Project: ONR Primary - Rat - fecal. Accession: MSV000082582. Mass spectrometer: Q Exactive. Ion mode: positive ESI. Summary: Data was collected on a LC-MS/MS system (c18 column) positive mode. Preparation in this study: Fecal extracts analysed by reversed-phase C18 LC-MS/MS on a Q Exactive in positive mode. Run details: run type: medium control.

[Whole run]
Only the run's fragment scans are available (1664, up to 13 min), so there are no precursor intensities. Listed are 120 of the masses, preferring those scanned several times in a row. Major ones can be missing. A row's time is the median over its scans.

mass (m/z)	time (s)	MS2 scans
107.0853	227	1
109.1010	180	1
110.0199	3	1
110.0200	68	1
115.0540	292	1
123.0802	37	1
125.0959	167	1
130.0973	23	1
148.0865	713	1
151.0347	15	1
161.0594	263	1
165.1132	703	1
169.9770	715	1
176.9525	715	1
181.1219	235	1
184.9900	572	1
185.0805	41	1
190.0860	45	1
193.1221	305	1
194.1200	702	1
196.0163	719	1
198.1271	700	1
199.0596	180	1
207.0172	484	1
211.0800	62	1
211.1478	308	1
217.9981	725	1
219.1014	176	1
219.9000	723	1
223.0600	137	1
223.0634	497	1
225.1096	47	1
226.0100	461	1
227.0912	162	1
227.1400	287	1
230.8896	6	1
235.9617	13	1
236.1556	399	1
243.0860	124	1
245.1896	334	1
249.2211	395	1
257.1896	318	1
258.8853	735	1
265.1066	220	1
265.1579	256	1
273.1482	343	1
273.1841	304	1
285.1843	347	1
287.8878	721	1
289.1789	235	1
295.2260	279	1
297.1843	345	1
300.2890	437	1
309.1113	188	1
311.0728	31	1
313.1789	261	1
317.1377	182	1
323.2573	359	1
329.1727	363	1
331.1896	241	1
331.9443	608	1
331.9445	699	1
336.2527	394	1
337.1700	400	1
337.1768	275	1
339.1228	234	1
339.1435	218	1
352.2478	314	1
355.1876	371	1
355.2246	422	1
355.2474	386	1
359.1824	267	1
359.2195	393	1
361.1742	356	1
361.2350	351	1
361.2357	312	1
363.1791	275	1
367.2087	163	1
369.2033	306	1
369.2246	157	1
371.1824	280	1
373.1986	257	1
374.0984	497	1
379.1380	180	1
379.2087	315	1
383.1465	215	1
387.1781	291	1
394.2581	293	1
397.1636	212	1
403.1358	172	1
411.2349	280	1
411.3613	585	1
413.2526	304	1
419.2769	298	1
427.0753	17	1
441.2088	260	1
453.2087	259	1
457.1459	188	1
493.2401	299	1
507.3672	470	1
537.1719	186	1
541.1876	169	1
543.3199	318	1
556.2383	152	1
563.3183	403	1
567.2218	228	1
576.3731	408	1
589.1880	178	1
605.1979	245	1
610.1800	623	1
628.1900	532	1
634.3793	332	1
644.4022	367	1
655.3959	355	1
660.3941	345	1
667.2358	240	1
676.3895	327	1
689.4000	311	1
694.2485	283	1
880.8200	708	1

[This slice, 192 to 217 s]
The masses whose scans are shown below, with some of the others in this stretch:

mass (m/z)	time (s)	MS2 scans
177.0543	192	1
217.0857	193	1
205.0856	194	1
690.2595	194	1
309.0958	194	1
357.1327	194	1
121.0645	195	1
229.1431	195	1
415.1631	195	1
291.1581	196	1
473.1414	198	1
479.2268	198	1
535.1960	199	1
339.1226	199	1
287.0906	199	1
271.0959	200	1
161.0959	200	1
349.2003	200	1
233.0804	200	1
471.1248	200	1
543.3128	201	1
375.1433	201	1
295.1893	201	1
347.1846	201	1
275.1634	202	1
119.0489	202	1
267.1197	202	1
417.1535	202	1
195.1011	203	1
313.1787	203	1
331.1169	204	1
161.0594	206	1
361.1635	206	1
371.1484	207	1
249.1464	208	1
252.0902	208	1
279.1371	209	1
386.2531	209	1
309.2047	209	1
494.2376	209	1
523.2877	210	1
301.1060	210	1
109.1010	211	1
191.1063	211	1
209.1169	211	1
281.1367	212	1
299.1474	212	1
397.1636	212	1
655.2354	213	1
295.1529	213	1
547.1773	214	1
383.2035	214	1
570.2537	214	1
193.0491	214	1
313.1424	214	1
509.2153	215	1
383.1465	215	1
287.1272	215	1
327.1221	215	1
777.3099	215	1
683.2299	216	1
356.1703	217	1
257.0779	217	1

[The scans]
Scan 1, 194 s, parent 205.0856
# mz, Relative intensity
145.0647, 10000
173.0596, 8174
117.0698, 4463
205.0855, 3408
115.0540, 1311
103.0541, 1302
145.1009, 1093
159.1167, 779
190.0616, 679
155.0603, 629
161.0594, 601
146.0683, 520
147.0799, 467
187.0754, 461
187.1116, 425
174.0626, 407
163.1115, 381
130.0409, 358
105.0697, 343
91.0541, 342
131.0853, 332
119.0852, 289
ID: Ion formula C12H13O3+; adduct and structure open. Confidence 1.00.
Peak formulas, by exact mass:
- 103.0541 C8H7+
- 115.0540 C9H7+ loss of C3H6O3
- 117.0698 C9H9+ loss of C3H4O3
- 145.0647 C10H9O+ loss of C2H4O2
- 147.0799 C10H11O+ loss of C2H2O2
- 161.0594 C10H9O2+ loss of C2H4O
- 173.0596 C11H9O2+ loss of CH4O
- 187.0754 C12H11O2+ loss of H2O
- 205.0855 C12H13O3+ (precursor)

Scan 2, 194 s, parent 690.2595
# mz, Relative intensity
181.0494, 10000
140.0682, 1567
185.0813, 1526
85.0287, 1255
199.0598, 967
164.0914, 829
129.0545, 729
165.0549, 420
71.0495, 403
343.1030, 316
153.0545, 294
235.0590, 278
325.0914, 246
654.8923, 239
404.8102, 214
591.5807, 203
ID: C30H44NO17+; most likely C30H40O17 as [M+NH4]+. No structure assigned. Confidence 0.97. Likely class: Tannins.
Structure candidates for C30H40O17 [M+NH4]+, most likely first:
- COc1cc(OC)c(OC2OC(COC(=O)c3cc(OC)c(OC4OC(C)C(O)C(O)C4O)c(OC)c3)C(O)C(O)C2O)c(OC)c1 (in silico) (0.07)
- COc1cc(OC2OC(COC(=O)c3cc(OC)c(OC4OC(C)C(O)C(O)C4O)c(OC)c3)C(O)C(O)C2O)cc(OC)c1OC (in silico) (0.06)
- other (0.87)
Peak formulas, by exact mass:
- 71.0495 C4H7O+
- 85.0287 C4H5O2+
- 129.0545 C6H9O3+
- 164.0914 C6H14NO4+
- 165.0549 C9H9O3+
- 181.0494 C9H9O4+
- 185.0813 C9H13O4+
- 199.0598 C9H11O5+

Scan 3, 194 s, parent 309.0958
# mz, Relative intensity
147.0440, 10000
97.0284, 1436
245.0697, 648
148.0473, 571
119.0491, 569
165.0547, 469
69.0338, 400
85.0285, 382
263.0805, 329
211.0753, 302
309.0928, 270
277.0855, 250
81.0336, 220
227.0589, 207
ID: Ion formula C15H17O7+; adduct and structure open. Confidence 1.00.
Peak formulas, by exact mass:
- 97.0284 C5H5O2+
- 119.0491 C8H7O+
- 147.0440 C9H7O2+
- 165.0547 C9H9O3+

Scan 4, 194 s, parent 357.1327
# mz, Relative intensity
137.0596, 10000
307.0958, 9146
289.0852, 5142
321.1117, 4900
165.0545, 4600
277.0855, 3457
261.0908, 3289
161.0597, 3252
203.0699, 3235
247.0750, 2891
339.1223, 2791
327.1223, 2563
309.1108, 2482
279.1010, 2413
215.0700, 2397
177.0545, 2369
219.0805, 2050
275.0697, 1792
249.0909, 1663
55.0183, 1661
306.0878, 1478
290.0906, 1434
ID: Ion formula C20H21O6+; adduct and structure open. Confidence 1.00.
Peak formulas, by exact mass:
- 55.0183 C3H3O+
- 137.0596 C8H9O2+
- 161.0597 C10H9O2+
- 165.0545 C9H9O3+
- 177.0545 C10H9O3+
- 203.0699 C12H11O3+
- 215.0700 C13H11O3+
- 219.0805 C16H11O+
- 247.0750 C17H11O2+
- 249.0909 C17H13O2+
- 261.0908 C18H13O2+
- 275.0697 C18H11O3+
- 277.0855 C18H13O3+
- 279.1010 C18H15O3+ loss of C2H6O3
- 289.0852 C19H13O3+
- 306.0878 C19H14O4+•
- 307.0958 C19H15O4+
- 321.1117 C20H17O4+ loss of 2 H2O
- 327.1223 C19H19O5+ loss of CH2O
- 339.1223 C20H19O5+ loss of H2O

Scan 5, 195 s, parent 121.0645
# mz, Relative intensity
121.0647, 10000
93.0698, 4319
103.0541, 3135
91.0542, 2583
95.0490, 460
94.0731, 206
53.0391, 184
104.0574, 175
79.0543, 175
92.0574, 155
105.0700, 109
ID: Ion formula C8H9O+; adduct and structure open. Confidence 1.00. Likely class: Benzene and substituted derivatives.
Peak formulas, by exact mass:
- 53.0391 C4H5+ loss of C4H4O
- 79.0543 C6H7+ loss of C2H2O
- 91.0542 C7H7+ loss of CH2O
- 93.0698 C7H9+ loss of CO
- 95.0490 C6H7O+ loss of C2H2
- 103.0541 C8H7+ loss of H2O
- 121.0647 C8H9O+ (precursor)

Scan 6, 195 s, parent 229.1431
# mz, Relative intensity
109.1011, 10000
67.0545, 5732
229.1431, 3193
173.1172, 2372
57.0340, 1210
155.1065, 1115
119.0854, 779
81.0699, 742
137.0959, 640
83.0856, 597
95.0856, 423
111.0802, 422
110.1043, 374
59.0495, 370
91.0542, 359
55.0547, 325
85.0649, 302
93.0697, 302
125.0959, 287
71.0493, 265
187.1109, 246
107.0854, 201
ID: C12H21O4+; most likely C12H20O4 as [M+H]+. No structure assigned. Confidence 0.96.
Peak formulas, by exact mass:
- 57.0340 C3H5O+
- 67.0545 C5H7+
- 81.0699 C6H9+
- 83.0856 C6H11+
- 95.0856 C7H11+
- 109.1011 C8H13+
- 111.0802 C7H11O+
- 119.0854 C9H11+
- 137.0959 C9H13O+ loss of C3H8O3
- 155.1065 C9H15O2+ loss of C3H6O2
- 173.1172 C9H17O3+ loss of C3H4O
- 229.1431 C12H21O4+ (precursor)

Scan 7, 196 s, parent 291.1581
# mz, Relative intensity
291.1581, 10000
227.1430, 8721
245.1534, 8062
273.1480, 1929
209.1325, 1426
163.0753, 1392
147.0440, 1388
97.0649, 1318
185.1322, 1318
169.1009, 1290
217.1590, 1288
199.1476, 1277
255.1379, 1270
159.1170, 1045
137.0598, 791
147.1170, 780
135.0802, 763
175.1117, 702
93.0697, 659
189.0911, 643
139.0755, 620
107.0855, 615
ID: C17H23O4+; most likely C17H22O4 as [M+H]+. No structure assigned. Confidence 0.94.
Peak formulas, by exact mass:
- 93.0697 C7H9+
- 97.0649 C6H9O+
- 107.0855 C8H11+
- 135.0802 C9H11O+
- 137.0598 C8H9O2+
- 139.0755 C8H11O2+
- 147.0440 C9H7O2+
- 147.1170 C11H15+
- 159.1170 C12H15+
- 163.0753 C10H11O2+
- 169.1009 C13H13+
- 175.1117 C12H15O+
- 185.1322 C14H17+
- 189.0911 C12H13O2+
- 199.1476 C15H19+ loss of C2H4O4
- 209.1325 C16H17+
- 217.1590 C15H21O+ loss of C2H2O3
- 227.1430 C16H19O+ loss of CH2O2 + H2O
- 245.1534 C16H21O2+ loss of CH2O2
- 255.1379 C17H19O2+ loss of 2 H2O
- 273.1480 C17H21O3+ loss of H2O
- 291.1581 C17H23O4+ (precursor)

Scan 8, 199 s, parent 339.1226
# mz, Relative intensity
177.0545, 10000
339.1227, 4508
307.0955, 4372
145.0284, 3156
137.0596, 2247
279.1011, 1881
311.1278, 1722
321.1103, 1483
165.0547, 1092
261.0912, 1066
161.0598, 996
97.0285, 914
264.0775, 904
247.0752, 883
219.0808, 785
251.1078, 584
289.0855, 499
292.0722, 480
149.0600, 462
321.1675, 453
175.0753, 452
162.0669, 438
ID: Ion formula C20H19O5+; adduct and structure open. Confidence 1.00.
Peak formulas, by exact mass:
- 97.0285 C5H5O2+
- 137.0596 C8H9O2+
- 145.0284 C9H5O2+
- 149.0600 C9H9O2+
- 161.0598 C10H9O2+
- 165.0547 C9H9O3+
- 175.0753 C11H11O2+
- 177.0545 C10H9O3+
- 219.0808 C16H11O+
- 247.0752 C17H11O2+ loss of C3H8O3
- 261.0912 C18H13O2+ loss of C2H6O3
- 279.1011 C18H15O3+ loss of C2H4O2
- 289.0855 C19H13O3+
- 307.0955 C19H15O4+ loss of CH4O
- 311.1278 C19H19O4+ loss of CO
- 339.1227 C20H19O5+ (precursor)

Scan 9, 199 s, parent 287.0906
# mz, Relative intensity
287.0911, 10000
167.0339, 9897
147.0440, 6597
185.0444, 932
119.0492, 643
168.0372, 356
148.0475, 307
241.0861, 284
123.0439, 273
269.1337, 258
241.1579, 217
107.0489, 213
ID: Putatively Sakuranetin (C16H14O5, [M+H]+): COc1cc(O)c2c(c1)OC(c1ccc(O)cc1)CC2=O.
Peak formulas, by exact mass:
- 107.0489 C7H7O+
- 119.0492 C8H7O+
- 123.0439 C7H7O2+
- 147.0440 C9H7O2+
- 167.0339 C8H7O4+
- 287.0911 C16H15O5+ (precursor)

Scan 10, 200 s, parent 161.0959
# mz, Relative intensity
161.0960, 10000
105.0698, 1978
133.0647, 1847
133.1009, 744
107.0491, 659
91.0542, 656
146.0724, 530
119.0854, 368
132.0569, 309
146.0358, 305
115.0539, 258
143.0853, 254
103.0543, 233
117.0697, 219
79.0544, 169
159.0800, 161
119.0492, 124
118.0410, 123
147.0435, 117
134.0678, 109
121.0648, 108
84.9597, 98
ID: Ion formula C11H13O+; adduct and structure open. Confidence 1.00.
Peak formulas, by exact mass:
- 79.0544 C6H7+ loss of C5H6O
- 91.0542 C7H7+ loss of C4H6O
- 103.0543 C8H7+ loss of C3H6O
- 105.0698 C8H9+ loss of C3H4O
- 107.0491 C7H7O+ loss of C4H6
- 115.0539 C9H7+ loss of C2H6O
- 117.0697 C9H9+ loss of C2H4O
- 119.0492 C8H7O+ loss of C3H6
- 119.0854 C9H11+ loss of C2H2O
- 121.0648 C8H9O+ loss of C3H4
- 132.0569 C9H8O+•
- 133.0647 C9H9O+ loss of C2H4
- 133.1009 C10H13+ loss of CO
- 143.0853 C11H11+ loss of H2O
- 146.0724 C10H10O+•
- 161.0960 C11H13O+ (precursor)

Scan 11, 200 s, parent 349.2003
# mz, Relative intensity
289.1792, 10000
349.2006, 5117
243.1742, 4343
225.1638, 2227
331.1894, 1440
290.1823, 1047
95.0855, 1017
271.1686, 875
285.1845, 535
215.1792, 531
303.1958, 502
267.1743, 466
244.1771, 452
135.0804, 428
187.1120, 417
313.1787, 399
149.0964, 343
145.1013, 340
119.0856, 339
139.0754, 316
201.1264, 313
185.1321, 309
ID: Ion formula C20H29O5+; adduct and structure open. Confidence 1.00.
Peak formulas, by exact mass:
- 95.0855 C7H11+
- 135.0804 C9H11O+
- 187.1120 C13H15O+
- 215.1792 C16H23+
- 225.1638 C17H21+
- 243.1742 C17H23O+
- 267.1743 C19H23O+
- 271.1686 C18H23O2+ loss of C2H6O3
- 285.1845 C19H25O2+ loss of CH2O2 + H2O
- 289.1792 C18H25O3+ loss of C2H4O2
- 303.1958 C19H27O3+ loss of CH2O2
- 331.1894 C20H27O4+ loss of H2O
- 349.2006 C20H29O5+ (precursor)

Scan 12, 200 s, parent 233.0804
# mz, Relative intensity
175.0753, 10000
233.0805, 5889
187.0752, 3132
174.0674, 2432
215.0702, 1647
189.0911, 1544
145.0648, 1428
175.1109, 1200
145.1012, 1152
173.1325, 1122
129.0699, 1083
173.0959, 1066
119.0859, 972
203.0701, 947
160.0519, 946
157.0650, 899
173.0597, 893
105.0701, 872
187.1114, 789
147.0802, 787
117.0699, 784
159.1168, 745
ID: C13H13O4+; most likely C13H12O4 as [M+H]+. No structure assigned. Confidence 0.89.
Peak formulas, by exact mass:
- 105.0701 C8H9+
- 117.0699 C9H9+
- 119.0859 C9H11+
- 129.0699 C10H9+
- 145.0648 C10H9O+ loss of C3H4O3
- 145.1012 C11H13+ loss of C2O4
- 147.0802 C10H11O+ loss of C3H2O3
- 157.0650 C11H9O+ loss of C2H4O3
- 173.0597 C11H9O2+ loss of C2H4O2
- 174.0674 C11H10O2+•
- 175.0753 C11H11O2+ loss of C2H2O2
- 187.0752 C12H11O2+ loss of CH2O2
- 189.0911 C12H13O2+ loss of CO2
- 203.0701 C12H11O3+ loss of CH2O
- 215.0702 C13H11O3+ loss of H2O
- 233.0805 C13H13O4+ (precursor)

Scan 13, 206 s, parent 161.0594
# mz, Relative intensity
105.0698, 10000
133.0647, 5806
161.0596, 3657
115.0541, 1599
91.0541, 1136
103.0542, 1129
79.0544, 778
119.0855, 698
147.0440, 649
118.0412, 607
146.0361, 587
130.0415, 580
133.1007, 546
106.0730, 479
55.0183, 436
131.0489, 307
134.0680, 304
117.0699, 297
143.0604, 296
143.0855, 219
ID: Ion formula C10H9O2+; adduct and structure open. Confidence 1.00.
Peak formulas, by exact mass:
- 55.0183 C3H3O+
- 79.0544 C6H7+ loss of C4H2O2
- 91.0541 C7H7+ loss of C3H2O2
- 103.0542 C8H7+ loss of C2H2O2
- 105.0698 C8H9+ loss of C2O2
- 115.0541 C9H7+ loss of CH2O2
- 133.0647 C9H9O+ loss of CO
- 147.0440 C9H7O2+ loss of CH2
- 161.0596 C10H9O2+ (precursor)

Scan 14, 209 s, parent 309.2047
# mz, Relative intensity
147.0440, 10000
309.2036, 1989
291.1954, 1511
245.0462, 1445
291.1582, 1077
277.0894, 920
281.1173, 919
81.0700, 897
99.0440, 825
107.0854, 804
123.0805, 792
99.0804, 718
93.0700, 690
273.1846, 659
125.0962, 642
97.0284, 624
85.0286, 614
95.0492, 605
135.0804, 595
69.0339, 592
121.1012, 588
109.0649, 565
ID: Neutral losses: H2O to 291.1954. Candidate ion formulas, none certain: C18H29O4+ 0.82. If C18H29O4+: peaks explained: 291.1954 C18H27O3+, 273.1846 C18H25O2+, 147.0440 C9H7O2+, 135.0804 C9H11O+, 125.0962 C8H13O+, 123.0805 C8H11O+, 121.1012 C9H13+, 109.0649 C7H9O+, 107.0854 C8H11+, 99.0804 C6H11O+, 99.0440 C5H7O2+, 97.0284 C5H5O2+, 95.0492 C6H7O+, 93.0700 C7H9+, 85.0286 C4H5O2+, 81.0700 C6H9+, 69.0339 C4H5O+. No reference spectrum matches.

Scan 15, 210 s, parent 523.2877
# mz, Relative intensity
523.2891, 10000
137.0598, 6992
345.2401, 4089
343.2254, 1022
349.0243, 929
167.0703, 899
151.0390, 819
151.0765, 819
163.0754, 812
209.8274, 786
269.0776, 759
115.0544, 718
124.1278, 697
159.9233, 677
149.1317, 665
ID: Neutral losses: C6H12O6 to 343.2254. Fragments with one fitting formula: 167.0703 C9H11O3+, 137.0598 C8H9O2+, 115.0544 C9H7+. Formula: undetermined. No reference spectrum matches.

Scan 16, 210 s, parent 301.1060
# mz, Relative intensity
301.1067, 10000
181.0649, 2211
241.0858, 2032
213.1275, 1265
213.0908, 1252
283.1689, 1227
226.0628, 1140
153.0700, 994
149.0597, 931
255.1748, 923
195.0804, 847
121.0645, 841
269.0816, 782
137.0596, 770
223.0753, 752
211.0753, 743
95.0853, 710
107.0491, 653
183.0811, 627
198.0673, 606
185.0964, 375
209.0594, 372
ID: C17H17O5+; most likely C17H16O5 as [M+H]+. No structure assigned. Confidence 0.80.
Structure candidates for C17H16O5 [M+H]+, most likely first:
- 3,4,6-trimethoxyphenanthrene-2,7-diol, COc1cc2c(ccc3cc(O)c(OC)c(OC)c32)cc1O (0.36)
- other (0.64)
Peak formulas, by exact mass:
- 95.0853 C7H11+
- 107.0491 C7H7O+
- 121.0645 C8H9O+
- 137.0596 C8H9O2+
- 149.0597 C9H9O2+
- 153.0700 C12H9+
- 181.0649 C13H9O+
- 183.0811 C13H11O+
- 185.0964 C13H13O+
- 195.0804 C14H11O+
- 198.0673 C13H10O2+•
- 209.0594 C14H9O2+ loss of C3H8O3
- 211.0753 C14H11O2+ loss of C3H6O3
- 213.0908 C14H13O2+ loss of C3H4O3
- 213.1275 C15H17O+ loss of C2O4
- 223.0753 C15H11O2+ loss of C2H6O3
- 226.0628 C14H10O3+•
- 241.0858 C15H13O3+ loss of C2H4O2
- 269.0816 C16H13O4+ loss of CH4O
- 301.1067 C17H17O5+ (precursor)

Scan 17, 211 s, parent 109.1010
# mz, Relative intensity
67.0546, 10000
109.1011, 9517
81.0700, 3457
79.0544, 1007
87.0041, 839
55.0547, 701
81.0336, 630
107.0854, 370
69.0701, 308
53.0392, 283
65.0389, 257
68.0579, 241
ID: Ion formula C8H13+; adduct and structure open. Confidence 1.00.
Peak formulas, by exact mass:
- 55.0547 C4H7+ loss of C4H6
- 67.0546 C5H7+ loss of C3H6
- 79.0544 C6H7+ loss of C2H6
- 81.0700 C6H9+ loss of C2H4
- 109.1011 C8H13+ (precursor)

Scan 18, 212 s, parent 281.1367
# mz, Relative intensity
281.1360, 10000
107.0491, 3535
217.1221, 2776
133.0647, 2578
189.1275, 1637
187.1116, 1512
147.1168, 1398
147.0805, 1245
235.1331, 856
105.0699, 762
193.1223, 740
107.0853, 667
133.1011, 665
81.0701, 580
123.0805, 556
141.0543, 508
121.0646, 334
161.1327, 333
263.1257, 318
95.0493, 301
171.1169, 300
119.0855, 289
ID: Neutral losses: CH2O2 + H2O to 217.1221. Fragments with one fitting formula: 171.1169 C13H15+, 161.1327 C12H17+, 147.1168 C11H15+, 141.0543 C7H9O3+, 133.1011 C10H13+, 123.0805 C8H11O+, 121.0646 C8H9O+, 119.0855 C9H11+, 107.0853 C8H11+, 107.0491 C7H7O+, 105.0699 C8H9+, 95.0493 C6H7O+, 81.0701 C6H9+. Formula: undetermined. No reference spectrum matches. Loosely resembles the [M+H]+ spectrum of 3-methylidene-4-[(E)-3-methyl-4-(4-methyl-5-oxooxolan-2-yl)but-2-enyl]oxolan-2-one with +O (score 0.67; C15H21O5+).

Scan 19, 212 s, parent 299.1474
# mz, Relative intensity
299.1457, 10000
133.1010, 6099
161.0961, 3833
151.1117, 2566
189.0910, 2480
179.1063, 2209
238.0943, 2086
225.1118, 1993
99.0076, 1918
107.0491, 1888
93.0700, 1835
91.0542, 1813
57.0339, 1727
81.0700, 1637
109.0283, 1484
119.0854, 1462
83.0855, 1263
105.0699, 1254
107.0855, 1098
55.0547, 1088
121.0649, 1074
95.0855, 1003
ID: Neutral losses: C6H12O6 to 119.0854. Fragments with one fitting formula: 151.1117 C10H15O+, 133.1010 C10H13+, 121.0649 C8H9O+, 119.0854 C9H11+, 109.0283 C6H5O2+, 107.0855 C8H11+, 107.0491 C7H7O+, 105.0699 C8H9+, 99.0076 C4H3O3+, 95.0855 C7H11+, 93.0700 C7H9+, 91.0542 C7H7+, 83.0855 C6H11+, 81.0700 C6H9+, 57.0339 C3H5O+, 55.0547 C4H7+. Possible markers: 91.0542 (benzyl or tropylium). Candidate ion formulas, none certain: C15H23O6+ 0.24. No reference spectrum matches. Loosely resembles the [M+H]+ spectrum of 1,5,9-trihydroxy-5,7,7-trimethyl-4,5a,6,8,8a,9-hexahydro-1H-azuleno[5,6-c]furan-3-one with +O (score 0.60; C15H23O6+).

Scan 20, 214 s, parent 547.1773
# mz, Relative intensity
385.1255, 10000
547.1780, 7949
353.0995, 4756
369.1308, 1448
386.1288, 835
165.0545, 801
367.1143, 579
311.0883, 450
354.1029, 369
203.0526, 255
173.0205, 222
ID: C25H32NaO12+; most likely C25H32O12 as [M+Na]+. No structure assigned. Confidence 0.98.
Structure candidates for C25H32O12 [M+Na]+, most likely first:
- Ligstroside, CC=C1C(OC2OC(CO)C(O)C(O)C2O)OC=C(C(=O)OC)C1CC(=O)OCCc1ccc(O)cc1 (0.50)
- CC=C1C(OC2OC(CO)C(O)C(O)C2O)OC=C(C(=O)OC)C1CC(=O)Oc1ccccc1CCO (0.04)
- other (0.46)
Peak formulas, by exact mass:
- 165.0545 C9H9O3+
- 311.0883 C16H16NaO5+
- 353.0995 C18H18NaO6+
- 367.1143 C19H20NaO6+
- 369.1308 C19H22NaO6+
- 385.1255 C19H22NaO7+
- 547.1780 C25H32NaO12+ (precursor)

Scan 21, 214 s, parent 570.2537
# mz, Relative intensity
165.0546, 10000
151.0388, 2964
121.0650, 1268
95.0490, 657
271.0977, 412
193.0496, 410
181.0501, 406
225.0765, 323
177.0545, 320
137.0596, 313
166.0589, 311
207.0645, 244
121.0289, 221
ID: C27H40NO12+; most likely C27H36O12 as [M+NH4]+. No structure assigned. Confidence 0.72.
Structure candidates for C27H36O12 [M+NH4]+, most likely first:
- CC=C1C(OC2CC(CO)C(O)C(O)C2O)OC=C(C(=O)OC)C1CC(=O)OCC(OC)c1ccc(O)cc1 (in silico) (0.09)
- CC=C1C(OC2CC(CO)C(O)C(O)C2O)OC=C(C(=O)OC)C1CC(=O)OCCc1ccc(OC)c(O)c1 (in silico) (0.04)
- other (0.87)
Peak formulas, by exact mass:
- 95.0490 C6H7O+
- 121.0650 C8H9O+
- 151.0388 C8H7O3+
- 165.0546 C9H9O3+
- 181.0501 C9H9O4+
- 193.0496 C10H9O4+

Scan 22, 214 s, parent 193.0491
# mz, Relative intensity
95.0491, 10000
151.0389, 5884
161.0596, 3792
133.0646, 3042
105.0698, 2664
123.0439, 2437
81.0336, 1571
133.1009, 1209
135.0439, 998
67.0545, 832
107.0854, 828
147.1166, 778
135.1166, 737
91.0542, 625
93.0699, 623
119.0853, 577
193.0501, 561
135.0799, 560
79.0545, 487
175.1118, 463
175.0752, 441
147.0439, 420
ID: Ion formula C10H9O4+; adduct and structure open. Confidence 1.00.
Peak formulas, by exact mass:
- 79.0545 C6H7+
- 81.0336 C5H5O+
- 91.0542 C7H7+
- 93.0699 C7H9+ loss of C3O4
- 95.0491 C6H7O+ loss of C4H2O3
- 105.0698 C8H9+ loss of C2O4
- 123.0439 C7H7O2+ loss of C3H2O2
- 135.0439 C8H7O2+ loss of C2H2O2
- 147.0439 C9H7O2+ loss of CH2O2
- 151.0389 C8H7O3+ loss of C2H2O
- 193.0501 C10H9O4+ (precursor)

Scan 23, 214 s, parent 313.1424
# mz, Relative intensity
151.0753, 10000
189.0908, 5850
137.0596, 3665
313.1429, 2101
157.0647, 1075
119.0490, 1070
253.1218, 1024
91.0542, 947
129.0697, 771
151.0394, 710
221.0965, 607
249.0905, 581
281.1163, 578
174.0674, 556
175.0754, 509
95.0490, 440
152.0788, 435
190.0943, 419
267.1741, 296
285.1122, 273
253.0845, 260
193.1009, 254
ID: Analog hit: 1-(4-hydroxy-3-methoxyphenyl)-6-methoxy-2,3-dimethyl-3,4-dihydro-1H-naphthalene-2,7-diol | COc1cc(C2c3cc(O)c(OC)cc3CC(C)C2(C)O)ccc1O | [M+H-H2O]+ | delta -14.0157 | -CH2. Ion formula C19H21O4+. The scaffold is a hypothesis.
Peak formulas, by exact mass:
- 91.0542 C7H7+
- 119.0490 C8H7O+
- 129.0697 C10H9+
- 137.0596 C8H9O2+
- 151.0753 C9H11O2+
- 157.0647 C11H9O+
- 175.0754 C11H11O2+
- 189.0908 C12H13O2+
- 313.1429 C19H21O4+ (precursor)

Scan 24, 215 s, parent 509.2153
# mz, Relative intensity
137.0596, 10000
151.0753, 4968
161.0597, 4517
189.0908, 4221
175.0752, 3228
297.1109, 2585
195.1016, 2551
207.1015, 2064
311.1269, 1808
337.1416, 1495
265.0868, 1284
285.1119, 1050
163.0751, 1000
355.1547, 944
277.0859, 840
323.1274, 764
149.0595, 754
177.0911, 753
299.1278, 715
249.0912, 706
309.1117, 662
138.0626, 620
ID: C29H33O8+; most likely C29H32O8 as [M+H]+. No structure assigned. Confidence 0.85.
Peak formulas, by exact mass:
- 137.0596 C8H9O2+
- 149.0595 C9H9O2+
- 151.0753 C9H11O2+
- 161.0597 C10H9O2+
- 163.0751 C10H11O2+
- 175.0752 C11H11O2+
- 177.0911 C11H13O2+
- 189.0908 C12H13O2+
- 195.1016 C11H15O3+
- 207.1015 C12H15O3+
- 249.0912 C17H13O2+
- 265.0868 C17H13O3+
- 277.0859 C18H13O3+
- 285.1119 C17H17O4+
- 299.1278 C18H19O4+
- 309.1117 C19H17O4+
- 311.1269 C19H19O4+
- 323.1274 C20H19O4+
- 355.1547 C21H23O5+

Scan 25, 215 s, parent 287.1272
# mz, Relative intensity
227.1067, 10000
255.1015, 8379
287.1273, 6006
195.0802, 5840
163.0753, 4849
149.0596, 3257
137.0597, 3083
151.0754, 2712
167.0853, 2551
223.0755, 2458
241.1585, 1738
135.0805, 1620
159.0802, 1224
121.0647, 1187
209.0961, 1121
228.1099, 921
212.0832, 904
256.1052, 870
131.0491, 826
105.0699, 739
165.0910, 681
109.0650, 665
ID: C17H19O4+; most likely C17H18O4 as [M+H]+. No structure assigned. Confidence 0.97.
Peak formulas, by exact mass:
- 105.0699 C8H9+
- 109.0650 C7H9O+
- 121.0647 C8H9O+
- 131.0491 C9H7O+
- 135.0805 C9H11O+
- 137.0597 C8H9O2+
- 149.0596 C9H9O2+
- 151.0754 C9H11O2+
- 159.0802 C11H11O+
- 163.0753 C10H11O2+
- 165.0910 C10H13O2+
- 167.0853 C13H11+
- 195.0802 C14H11O+ loss of C3H8O3
- 209.0961 C15H13O+ loss of C2H6O3
- 223.0755 C15H11O2+
- 227.1067 C15H15O2+ loss of C2H4O2
- 255.1015 C16H15O3+ loss of CH4O
- 287.1273 C17H19O4+ (precursor)

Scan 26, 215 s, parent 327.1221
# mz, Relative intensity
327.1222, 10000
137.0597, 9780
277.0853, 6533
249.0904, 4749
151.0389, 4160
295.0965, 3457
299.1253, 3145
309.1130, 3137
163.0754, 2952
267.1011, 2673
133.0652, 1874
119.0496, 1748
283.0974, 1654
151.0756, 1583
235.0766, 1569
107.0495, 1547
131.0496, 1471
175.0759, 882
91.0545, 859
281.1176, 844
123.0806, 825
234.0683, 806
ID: Ion formula C19H19O5+; adduct and structure open. Confidence 1.00.
Peak formulas, by exact mass:
- 91.0545 C7H7+
- 107.0495 C7H7O+
- 119.0496 C8H7O+
- 123.0806 C8H11O+
- 131.0496 C9H7O+
- 133.0652 C9H9O+
- 137.0597 C8H9O2+
- 151.0389 C8H7O3+
- 151.0756 C9H11O2+
- 163.0754 C10H11O2+
- 175.0759 C11H11O2+
- 249.0904 C17H13O2+ loss of C2H6O3
- 267.1011 C17H15O3+ loss of C2H4O2
- 277.0853 C18H13O3+
- 281.1176 C18H17O3+ loss of CH2O2
- 283.0974 C17H15O4+ loss of C2H4O
- 295.0965 C18H15O4+ loss of CH4O
- 309.1130 C19H17O4+ loss of H2O
- 327.1222 C19H19O5+ (precursor)

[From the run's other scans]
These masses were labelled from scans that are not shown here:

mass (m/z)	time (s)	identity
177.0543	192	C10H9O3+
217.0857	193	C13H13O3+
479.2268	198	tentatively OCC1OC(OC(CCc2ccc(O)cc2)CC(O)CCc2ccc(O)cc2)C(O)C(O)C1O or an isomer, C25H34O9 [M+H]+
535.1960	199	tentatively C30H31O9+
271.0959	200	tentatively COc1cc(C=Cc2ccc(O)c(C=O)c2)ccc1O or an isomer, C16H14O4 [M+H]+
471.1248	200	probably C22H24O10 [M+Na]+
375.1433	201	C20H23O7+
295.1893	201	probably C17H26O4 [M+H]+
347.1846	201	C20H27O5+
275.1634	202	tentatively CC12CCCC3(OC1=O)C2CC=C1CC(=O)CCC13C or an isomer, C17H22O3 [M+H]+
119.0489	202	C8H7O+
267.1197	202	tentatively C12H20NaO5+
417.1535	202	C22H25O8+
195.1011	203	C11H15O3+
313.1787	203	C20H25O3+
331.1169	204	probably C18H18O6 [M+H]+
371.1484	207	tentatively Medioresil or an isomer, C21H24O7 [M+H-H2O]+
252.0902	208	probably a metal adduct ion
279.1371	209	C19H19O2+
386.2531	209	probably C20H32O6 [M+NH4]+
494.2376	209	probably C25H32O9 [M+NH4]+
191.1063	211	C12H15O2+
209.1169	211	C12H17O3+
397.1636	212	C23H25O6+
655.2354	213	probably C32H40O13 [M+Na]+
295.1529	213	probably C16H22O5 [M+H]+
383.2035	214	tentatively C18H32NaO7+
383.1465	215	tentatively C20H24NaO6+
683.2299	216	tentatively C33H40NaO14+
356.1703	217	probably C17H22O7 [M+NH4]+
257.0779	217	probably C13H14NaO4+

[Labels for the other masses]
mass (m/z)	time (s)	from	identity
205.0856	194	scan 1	C12H13O3+
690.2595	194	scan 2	probably C30H40O17 [M+NH4]+
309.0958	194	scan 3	C15H17O7+
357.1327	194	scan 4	C20H21O6+
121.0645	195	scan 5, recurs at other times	C8H9O+ (perhaps background, or a peak's tail)
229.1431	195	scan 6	probably C12H20O4 [M+H]+
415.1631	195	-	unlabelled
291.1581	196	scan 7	probably C17H22O4 [M+H]+
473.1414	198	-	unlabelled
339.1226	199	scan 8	C20H19O5+
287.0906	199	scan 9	putatively Sakuranetin, C16H14O5 [M+H]+
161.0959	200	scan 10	C11H13O+
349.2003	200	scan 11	C20H29O5+
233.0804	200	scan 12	probably C13H12O4 [M+H]+
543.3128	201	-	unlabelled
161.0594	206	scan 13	C10H9O2+
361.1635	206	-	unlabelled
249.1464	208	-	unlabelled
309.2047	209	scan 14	unlabelled
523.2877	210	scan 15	unlabelled
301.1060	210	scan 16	probably C17H16O5 [M+H]+
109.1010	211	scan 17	C8H13+
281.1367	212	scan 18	unlabelled
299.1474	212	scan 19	unlabelled
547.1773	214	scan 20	probably C25H32O12 [M+Na]+
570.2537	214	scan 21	probably C27H36O12 [M+NH4]+
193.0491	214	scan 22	C10H9O4+
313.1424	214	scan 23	C19H21O4+
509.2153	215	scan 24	probably C29H32O8 [M+H]+
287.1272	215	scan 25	probably C17H18O4 [M+H]+
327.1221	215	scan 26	C19H19O5+
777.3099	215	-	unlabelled